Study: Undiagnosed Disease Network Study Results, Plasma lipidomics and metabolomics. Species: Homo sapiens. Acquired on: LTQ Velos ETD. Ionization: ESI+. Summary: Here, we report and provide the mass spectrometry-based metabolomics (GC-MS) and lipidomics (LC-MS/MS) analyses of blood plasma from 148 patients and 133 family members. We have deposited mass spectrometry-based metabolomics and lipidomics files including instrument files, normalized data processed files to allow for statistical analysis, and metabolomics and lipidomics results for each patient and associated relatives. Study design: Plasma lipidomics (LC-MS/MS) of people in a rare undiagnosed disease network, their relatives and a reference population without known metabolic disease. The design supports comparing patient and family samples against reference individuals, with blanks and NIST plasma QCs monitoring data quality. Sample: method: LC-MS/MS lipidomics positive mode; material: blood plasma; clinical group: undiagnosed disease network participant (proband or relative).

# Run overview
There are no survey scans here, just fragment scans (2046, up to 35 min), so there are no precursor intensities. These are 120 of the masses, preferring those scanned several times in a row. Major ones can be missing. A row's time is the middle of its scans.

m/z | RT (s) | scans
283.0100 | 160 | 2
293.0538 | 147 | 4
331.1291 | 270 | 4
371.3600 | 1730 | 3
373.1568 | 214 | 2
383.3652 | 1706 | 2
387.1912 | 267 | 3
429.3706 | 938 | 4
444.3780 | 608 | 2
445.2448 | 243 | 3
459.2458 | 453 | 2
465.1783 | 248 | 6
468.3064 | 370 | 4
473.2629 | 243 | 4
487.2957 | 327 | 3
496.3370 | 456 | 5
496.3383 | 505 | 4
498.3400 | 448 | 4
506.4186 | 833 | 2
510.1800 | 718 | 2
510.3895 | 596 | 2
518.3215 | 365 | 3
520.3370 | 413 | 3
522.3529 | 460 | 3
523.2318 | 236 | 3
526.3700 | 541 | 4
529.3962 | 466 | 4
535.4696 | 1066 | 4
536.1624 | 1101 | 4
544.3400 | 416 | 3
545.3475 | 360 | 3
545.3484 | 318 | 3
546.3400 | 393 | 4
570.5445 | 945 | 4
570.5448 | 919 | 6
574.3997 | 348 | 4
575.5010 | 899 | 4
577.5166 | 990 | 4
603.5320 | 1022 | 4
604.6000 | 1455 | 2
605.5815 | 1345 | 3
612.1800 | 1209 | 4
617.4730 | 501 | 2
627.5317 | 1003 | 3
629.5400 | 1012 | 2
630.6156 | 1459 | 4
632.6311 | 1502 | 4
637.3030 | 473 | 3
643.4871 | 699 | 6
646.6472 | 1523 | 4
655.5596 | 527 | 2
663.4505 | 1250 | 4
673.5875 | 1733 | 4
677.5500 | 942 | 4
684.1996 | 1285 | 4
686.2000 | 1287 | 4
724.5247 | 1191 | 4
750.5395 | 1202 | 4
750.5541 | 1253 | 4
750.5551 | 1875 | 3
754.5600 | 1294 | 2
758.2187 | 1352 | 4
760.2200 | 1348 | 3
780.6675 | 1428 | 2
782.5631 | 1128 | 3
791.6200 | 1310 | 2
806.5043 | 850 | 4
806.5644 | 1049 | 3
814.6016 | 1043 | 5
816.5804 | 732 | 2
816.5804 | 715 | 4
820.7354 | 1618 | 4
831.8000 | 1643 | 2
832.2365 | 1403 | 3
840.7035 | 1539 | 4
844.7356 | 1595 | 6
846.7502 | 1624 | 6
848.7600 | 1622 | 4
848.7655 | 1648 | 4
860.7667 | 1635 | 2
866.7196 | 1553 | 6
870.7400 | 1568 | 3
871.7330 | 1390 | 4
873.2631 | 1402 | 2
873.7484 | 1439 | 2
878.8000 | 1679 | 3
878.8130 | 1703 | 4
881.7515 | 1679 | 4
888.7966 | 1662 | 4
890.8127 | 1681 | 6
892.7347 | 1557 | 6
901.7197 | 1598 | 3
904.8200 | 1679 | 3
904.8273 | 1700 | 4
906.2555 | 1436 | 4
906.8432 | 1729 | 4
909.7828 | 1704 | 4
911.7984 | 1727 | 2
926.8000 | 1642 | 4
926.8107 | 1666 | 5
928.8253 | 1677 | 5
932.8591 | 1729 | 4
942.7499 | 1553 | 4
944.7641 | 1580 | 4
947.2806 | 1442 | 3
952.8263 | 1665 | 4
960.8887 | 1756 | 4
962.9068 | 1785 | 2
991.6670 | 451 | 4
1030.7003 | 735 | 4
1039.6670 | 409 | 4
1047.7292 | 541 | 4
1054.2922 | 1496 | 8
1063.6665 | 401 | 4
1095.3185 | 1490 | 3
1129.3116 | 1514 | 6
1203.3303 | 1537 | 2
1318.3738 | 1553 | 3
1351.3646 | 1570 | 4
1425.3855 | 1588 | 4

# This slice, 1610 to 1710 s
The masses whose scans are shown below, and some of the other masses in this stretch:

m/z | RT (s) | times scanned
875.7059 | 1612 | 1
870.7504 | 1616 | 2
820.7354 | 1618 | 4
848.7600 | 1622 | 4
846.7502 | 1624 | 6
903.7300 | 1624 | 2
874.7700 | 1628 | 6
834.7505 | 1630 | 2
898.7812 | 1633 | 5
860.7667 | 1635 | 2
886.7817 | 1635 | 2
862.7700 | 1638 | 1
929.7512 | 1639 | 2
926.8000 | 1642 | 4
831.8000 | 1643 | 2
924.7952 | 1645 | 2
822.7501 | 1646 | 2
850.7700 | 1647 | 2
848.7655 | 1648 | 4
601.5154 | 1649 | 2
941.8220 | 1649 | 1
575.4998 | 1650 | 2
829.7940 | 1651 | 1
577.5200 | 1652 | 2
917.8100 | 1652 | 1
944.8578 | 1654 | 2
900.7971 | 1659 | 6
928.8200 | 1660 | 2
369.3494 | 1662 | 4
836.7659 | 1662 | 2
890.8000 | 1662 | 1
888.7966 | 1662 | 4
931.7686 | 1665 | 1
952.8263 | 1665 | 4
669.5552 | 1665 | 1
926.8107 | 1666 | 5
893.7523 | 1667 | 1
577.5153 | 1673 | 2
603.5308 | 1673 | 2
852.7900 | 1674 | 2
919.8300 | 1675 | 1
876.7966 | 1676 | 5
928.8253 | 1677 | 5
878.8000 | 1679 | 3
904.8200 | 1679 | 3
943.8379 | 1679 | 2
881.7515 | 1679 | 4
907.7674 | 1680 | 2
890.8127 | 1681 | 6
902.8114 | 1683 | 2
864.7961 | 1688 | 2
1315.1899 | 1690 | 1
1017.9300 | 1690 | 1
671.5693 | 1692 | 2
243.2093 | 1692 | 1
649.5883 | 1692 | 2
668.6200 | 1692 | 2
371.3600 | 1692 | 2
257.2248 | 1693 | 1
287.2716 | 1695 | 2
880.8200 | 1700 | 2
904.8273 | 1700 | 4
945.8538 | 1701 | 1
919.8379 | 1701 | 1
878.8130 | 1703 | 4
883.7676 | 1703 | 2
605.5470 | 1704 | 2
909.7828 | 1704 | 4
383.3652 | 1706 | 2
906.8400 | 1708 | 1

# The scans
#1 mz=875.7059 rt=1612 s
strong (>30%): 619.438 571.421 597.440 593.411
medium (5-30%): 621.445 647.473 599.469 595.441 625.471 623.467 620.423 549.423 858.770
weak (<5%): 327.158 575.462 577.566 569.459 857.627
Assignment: Composition C55H96NaO6+; not identified further. A better scan would help confirm this.

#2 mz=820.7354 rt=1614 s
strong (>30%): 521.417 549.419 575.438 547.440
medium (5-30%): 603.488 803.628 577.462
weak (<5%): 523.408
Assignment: Tentative composition C51H98NO6+. A better scan would help confirm this. Much of the strong signal is not assigned to this ion.

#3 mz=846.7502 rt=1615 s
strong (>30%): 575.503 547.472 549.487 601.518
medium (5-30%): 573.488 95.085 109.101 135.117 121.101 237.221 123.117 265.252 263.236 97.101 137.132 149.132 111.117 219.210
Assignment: triacylglycerol; TG 50:3; C53H96O6; [M+NH4]+.

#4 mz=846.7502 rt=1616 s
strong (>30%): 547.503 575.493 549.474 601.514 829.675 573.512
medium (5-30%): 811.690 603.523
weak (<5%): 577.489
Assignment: Composition C53H100NO6+; not identified further. A better scan would help confirm this.

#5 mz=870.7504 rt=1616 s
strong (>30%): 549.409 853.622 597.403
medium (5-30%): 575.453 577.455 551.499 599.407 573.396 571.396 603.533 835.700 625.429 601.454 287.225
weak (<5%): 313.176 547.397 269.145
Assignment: Tentative composition C55H100NO6+. Much of the strong signal is not assigned to this ion.

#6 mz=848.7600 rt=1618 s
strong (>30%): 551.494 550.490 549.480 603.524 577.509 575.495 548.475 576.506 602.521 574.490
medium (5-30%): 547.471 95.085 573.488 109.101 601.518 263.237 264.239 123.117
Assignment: Tentative composition C53H100NO6+. The selected precursor is its M+2 isotope peak.

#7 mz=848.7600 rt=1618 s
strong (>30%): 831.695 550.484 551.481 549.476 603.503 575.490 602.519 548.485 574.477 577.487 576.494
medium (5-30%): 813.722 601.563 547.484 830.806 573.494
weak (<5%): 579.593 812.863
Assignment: Tentative composition C53H100NO6+. The selected precursor is its M+2 isotope peak.

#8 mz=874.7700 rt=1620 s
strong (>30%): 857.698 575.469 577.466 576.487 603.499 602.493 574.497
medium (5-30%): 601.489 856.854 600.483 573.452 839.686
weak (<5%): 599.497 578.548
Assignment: Composition C55H102NO6+; not identified further. The selected precursor is its M+2 isotope peak.

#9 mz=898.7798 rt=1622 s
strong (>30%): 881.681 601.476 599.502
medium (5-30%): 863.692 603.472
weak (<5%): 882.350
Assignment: Composition C57H104NO6+; not identified further. A better scan would help confirm this.

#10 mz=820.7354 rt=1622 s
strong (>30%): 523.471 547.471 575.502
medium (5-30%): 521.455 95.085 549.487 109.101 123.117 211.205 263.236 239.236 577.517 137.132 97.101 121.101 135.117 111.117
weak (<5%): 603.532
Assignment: Fragments: 575.502 C37H67O4+, 549.487 C35H65O4+, 547.471 C35H63O4+, 523.471 C33H63O4+, 521.455 C33H61O4+, 95.085 C7H11+. triacylglycerol; TG 48:2; C51H94O6; [M+NH4]+.

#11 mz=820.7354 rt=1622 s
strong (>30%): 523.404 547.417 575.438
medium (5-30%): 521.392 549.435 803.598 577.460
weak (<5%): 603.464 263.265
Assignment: Composition C51H98NO6+; not identified further. A better scan would help confirm this. Much of the strong signal is not assigned to this ion.

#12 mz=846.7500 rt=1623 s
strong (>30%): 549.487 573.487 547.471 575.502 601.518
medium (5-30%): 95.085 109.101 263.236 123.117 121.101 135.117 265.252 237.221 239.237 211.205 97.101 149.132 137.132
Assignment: Assigned ions: 573.487 C37H65O4+, 549.487 C35H65O4+. Level 3: TG 50:3 | C53H96O6 | [M+NH4]+.

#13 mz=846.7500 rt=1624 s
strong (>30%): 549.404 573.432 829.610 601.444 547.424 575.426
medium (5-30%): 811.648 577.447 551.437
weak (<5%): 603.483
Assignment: Composition C53H100NO6+; not identified further. A better scan would help confirm this. Much of the strong signal is not assigned to this ion.

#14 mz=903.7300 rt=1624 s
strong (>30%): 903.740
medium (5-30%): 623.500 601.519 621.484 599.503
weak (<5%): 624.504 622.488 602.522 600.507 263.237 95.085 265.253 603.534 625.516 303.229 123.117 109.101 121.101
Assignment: Tentative composition C57H98NaO6+.

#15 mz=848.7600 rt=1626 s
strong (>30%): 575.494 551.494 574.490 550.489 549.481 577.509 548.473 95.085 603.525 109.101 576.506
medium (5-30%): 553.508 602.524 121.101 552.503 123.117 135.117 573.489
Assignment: Tentative composition C53H100NO6+. The selected precursor is its M+2 isotope peak.

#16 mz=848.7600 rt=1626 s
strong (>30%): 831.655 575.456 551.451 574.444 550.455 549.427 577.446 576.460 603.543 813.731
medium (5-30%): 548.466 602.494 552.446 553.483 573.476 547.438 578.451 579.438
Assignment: Tentative composition C53H100NO6+. The selected precursor is its M+2 isotope peak.

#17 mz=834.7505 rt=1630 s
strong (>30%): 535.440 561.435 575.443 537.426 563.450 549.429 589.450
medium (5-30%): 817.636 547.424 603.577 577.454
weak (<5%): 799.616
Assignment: Composition C52H100NO6+; not identified further. A better scan would help confirm this. Much of the strong signal is not assigned to this ion.

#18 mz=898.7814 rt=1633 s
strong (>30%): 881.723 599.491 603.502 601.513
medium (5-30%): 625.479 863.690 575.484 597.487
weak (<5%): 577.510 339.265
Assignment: Tentative composition C57H104NO6+. Much of the strong signal is not assigned to this ion.

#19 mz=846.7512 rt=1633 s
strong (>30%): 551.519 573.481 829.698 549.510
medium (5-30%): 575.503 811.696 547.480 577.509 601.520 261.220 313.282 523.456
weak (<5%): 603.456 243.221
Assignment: Tentative composition C53H100NO6+.

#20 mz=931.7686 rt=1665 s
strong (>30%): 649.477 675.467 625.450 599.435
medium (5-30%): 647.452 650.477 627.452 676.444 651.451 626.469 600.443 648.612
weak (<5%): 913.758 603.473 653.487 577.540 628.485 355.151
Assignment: Composition C59H104NaO6+; not identified further. A better scan would help confirm this.

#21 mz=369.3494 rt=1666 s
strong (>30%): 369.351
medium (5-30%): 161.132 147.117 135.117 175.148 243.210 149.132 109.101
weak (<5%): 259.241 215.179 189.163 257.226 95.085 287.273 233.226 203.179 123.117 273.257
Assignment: Composition C27H45+; not identified further. (p = 1.00) Likely class: Steroids and steroid derivatives.

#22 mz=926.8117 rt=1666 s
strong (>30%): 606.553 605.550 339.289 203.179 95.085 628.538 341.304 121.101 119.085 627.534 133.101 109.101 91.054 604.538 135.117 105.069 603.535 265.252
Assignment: Composition C59H108NO6+; not identified further. (p = 1.00) Likely class: Glycerolipids.

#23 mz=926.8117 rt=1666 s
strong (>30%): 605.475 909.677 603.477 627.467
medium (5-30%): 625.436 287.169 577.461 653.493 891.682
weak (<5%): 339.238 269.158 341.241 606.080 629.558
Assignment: Tentative composition C59H108NO6+.

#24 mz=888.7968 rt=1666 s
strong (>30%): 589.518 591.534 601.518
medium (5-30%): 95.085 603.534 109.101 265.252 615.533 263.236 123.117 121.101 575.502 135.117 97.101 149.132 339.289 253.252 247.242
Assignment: Lipid: TG 53:3 (C56H102O6, [M+NH4]+). Sum composition; the individual chains are not resolved.

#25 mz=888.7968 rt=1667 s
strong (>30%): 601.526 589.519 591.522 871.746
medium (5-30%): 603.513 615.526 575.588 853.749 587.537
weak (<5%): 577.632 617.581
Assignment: Composition C56H106NO6+; not identified further. (p = 0.98) Likely class: Glycerolipids.

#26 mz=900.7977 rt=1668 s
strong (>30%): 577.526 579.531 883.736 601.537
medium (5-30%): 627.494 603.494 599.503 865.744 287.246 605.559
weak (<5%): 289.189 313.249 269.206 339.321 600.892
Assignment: Tentative composition C57H106NO6+.

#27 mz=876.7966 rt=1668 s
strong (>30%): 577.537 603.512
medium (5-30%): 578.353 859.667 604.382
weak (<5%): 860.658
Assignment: Tentative composition C55H106NO6+.

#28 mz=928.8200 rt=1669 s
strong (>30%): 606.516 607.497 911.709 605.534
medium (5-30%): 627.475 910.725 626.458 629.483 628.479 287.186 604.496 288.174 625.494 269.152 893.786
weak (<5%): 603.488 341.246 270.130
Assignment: Composition C59H108NO6+; not identified further. The selected precursor is its M+2 isotope peak.

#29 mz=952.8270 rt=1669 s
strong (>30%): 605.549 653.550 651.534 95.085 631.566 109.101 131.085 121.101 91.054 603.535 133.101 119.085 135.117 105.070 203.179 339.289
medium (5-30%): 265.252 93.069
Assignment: Composition C61H110NO6+; not identified further. (p = 1.00) Likely class: Glycerolipids.

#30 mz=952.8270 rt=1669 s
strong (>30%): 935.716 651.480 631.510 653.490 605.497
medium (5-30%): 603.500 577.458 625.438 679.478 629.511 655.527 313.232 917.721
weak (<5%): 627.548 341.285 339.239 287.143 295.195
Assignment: Fragment formulas: 655.527 C42H71O5+, 629.511 C40H69O5+, 603.500 C38H67O5+. Tentative composition C61H110NO6+. Much of the strong signal is not assigned to this ion.

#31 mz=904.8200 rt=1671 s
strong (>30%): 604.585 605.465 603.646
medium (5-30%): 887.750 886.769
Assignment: Tentative composition C57H108NO6+. The selected precursor is its M+2 isotope peak.

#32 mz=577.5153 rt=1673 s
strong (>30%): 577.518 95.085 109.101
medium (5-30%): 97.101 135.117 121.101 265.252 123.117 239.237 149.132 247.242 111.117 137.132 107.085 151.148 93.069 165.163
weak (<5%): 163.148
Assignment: Fragment formulas: 265.252 C18H33O+, 135.117 C10H15+, 121.101 C9H13+, 109.101 C8H13+, 97.101 C7H13+, 95.085 C7H11+. Composition C37H69O4+; not identified further. (p = 1.00) Likely class: Glycerolipids.

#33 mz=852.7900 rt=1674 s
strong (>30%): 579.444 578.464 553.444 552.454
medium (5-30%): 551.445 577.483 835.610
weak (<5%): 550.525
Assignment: Tentative composition C53H104NO6+. The selected precursor is its M+2 isotope peak.

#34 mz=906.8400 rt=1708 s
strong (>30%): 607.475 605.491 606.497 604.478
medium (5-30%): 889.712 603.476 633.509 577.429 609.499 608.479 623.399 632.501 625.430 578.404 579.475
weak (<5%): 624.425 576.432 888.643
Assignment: Tentative composition C57H112NO6+. A better scan would help confirm this. Much of the strong signal is not assigned to this ion.

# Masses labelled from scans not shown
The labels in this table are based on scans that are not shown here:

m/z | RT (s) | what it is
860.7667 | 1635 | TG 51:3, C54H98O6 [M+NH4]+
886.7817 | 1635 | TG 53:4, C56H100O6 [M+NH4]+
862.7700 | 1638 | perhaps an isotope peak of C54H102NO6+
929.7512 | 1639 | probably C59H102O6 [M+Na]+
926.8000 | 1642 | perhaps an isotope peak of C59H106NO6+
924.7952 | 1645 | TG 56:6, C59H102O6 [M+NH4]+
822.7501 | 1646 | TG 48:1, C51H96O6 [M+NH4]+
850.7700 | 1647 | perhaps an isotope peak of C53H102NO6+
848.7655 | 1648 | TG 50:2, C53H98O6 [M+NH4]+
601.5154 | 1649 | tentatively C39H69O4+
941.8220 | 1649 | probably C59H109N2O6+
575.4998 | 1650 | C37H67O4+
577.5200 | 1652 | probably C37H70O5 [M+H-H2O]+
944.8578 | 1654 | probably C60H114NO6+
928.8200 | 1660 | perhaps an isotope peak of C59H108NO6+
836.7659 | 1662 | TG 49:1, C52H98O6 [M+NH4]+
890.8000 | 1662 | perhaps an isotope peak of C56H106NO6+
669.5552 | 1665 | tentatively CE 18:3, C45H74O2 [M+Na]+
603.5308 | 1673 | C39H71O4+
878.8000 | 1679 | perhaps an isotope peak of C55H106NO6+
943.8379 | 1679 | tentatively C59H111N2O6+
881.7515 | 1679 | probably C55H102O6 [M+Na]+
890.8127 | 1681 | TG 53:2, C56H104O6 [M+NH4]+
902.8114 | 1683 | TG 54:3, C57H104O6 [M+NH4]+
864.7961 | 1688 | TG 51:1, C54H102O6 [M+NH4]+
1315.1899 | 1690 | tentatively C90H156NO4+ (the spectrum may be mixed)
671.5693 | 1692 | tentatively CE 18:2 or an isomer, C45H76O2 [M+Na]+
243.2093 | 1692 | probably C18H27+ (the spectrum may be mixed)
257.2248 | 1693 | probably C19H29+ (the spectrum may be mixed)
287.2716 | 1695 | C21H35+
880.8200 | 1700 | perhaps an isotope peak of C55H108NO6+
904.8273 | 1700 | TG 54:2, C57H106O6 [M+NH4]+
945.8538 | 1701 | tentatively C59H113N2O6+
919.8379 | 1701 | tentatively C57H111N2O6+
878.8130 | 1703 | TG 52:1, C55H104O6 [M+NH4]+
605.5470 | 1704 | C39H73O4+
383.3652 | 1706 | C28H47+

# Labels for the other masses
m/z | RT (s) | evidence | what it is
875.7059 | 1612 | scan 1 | probably C55H96NaO6+
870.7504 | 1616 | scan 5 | tentatively C55H100NO6+ (the spectrum may be mixed)
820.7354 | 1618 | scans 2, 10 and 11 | TG 48:2, C51H94O6 [M+NH4]+
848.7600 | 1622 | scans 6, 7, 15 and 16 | perhaps an isotope peak of C53H100NO6+
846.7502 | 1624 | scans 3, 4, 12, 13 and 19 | TG 50:3, C53H96O6 [M+NH4]+
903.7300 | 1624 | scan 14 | perhaps an isotope peak of C57H98NaO6+
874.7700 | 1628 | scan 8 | perhaps an isotope peak of C55H102NO6+
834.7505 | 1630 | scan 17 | probably C52H100NO6+ (the spectrum may be mixed)
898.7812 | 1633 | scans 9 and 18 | probably C57H104NO6+
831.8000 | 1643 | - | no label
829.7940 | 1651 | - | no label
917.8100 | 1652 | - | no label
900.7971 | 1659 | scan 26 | tentatively C57H106NO6+
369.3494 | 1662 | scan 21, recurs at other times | C27H45+ (perhaps background, or a peak's tail)
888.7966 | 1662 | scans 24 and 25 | TG 53:3, C56H102O6 [M+NH4]+
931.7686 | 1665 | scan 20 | probably C59H104NaO6+
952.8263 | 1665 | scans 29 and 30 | C61H110NO6+
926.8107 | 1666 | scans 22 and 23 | C59H108NO6+
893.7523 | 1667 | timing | probably [M+Na]+ of the molecule that gives 888.7966 (TG 53:3)
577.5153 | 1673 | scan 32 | C37H69O4+
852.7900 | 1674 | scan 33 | perhaps an isotope peak of C53H104NO6+
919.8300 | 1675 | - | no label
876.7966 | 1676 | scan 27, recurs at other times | tentatively C55H106NO6+ (perhaps background, or a peak's tail)
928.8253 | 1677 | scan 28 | perhaps an isotope peak of C59H108NO6+
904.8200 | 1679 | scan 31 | perhaps an isotope peak of C57H108NO6+
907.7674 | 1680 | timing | probably [M+Na]+ of the molecule that gives 902.8114 (TG 54:3)
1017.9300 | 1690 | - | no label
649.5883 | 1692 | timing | probably [M+H]+ of the molecule that gives 671.5693 (tentatively CE 18:2 or an isomer)
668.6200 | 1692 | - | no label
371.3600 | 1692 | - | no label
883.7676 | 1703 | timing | probably [M+Na]+ of the molecule that gives 878.8130 (TG 52:1)
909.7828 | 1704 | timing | probably [M+Na]+ of the molecule that gives 904.8273 (TG 54:2)
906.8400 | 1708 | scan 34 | tentatively C57H112NO6+ (the spectrum may be mixed)

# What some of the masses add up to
- At 1662 s, 2 masses probably come from one molecule, TG 53:3 (C56H102O6): 888.7966 [M+NH4]+ and 893.7523 [M+Na]+.
- At 1683 s, 2 masses probably come from one molecule, TG 54:3 (C57H104O6): 902.8114 [M+NH4]+ and 907.7674 [M+Na]+.
- At 1692 s, 2 masses probably come from one molecule, tentatively CE 18:2 or an isomer (C45H76O2): 671.5693 [M+Na]+ and 649.5883 [M+H]+.
- At 1700 s, 2 masses probably come from one molecule, TG 54:2 (C57H106O6): 904.8273 [M+NH4]+ and 909.7828 [M+Na]+.
- At 1703 s, 2 masses probably come from one molecule, TG 52:1 (C55H104O6): 878.8130 [M+NH4]+ and 883.7676 [M+Na]+.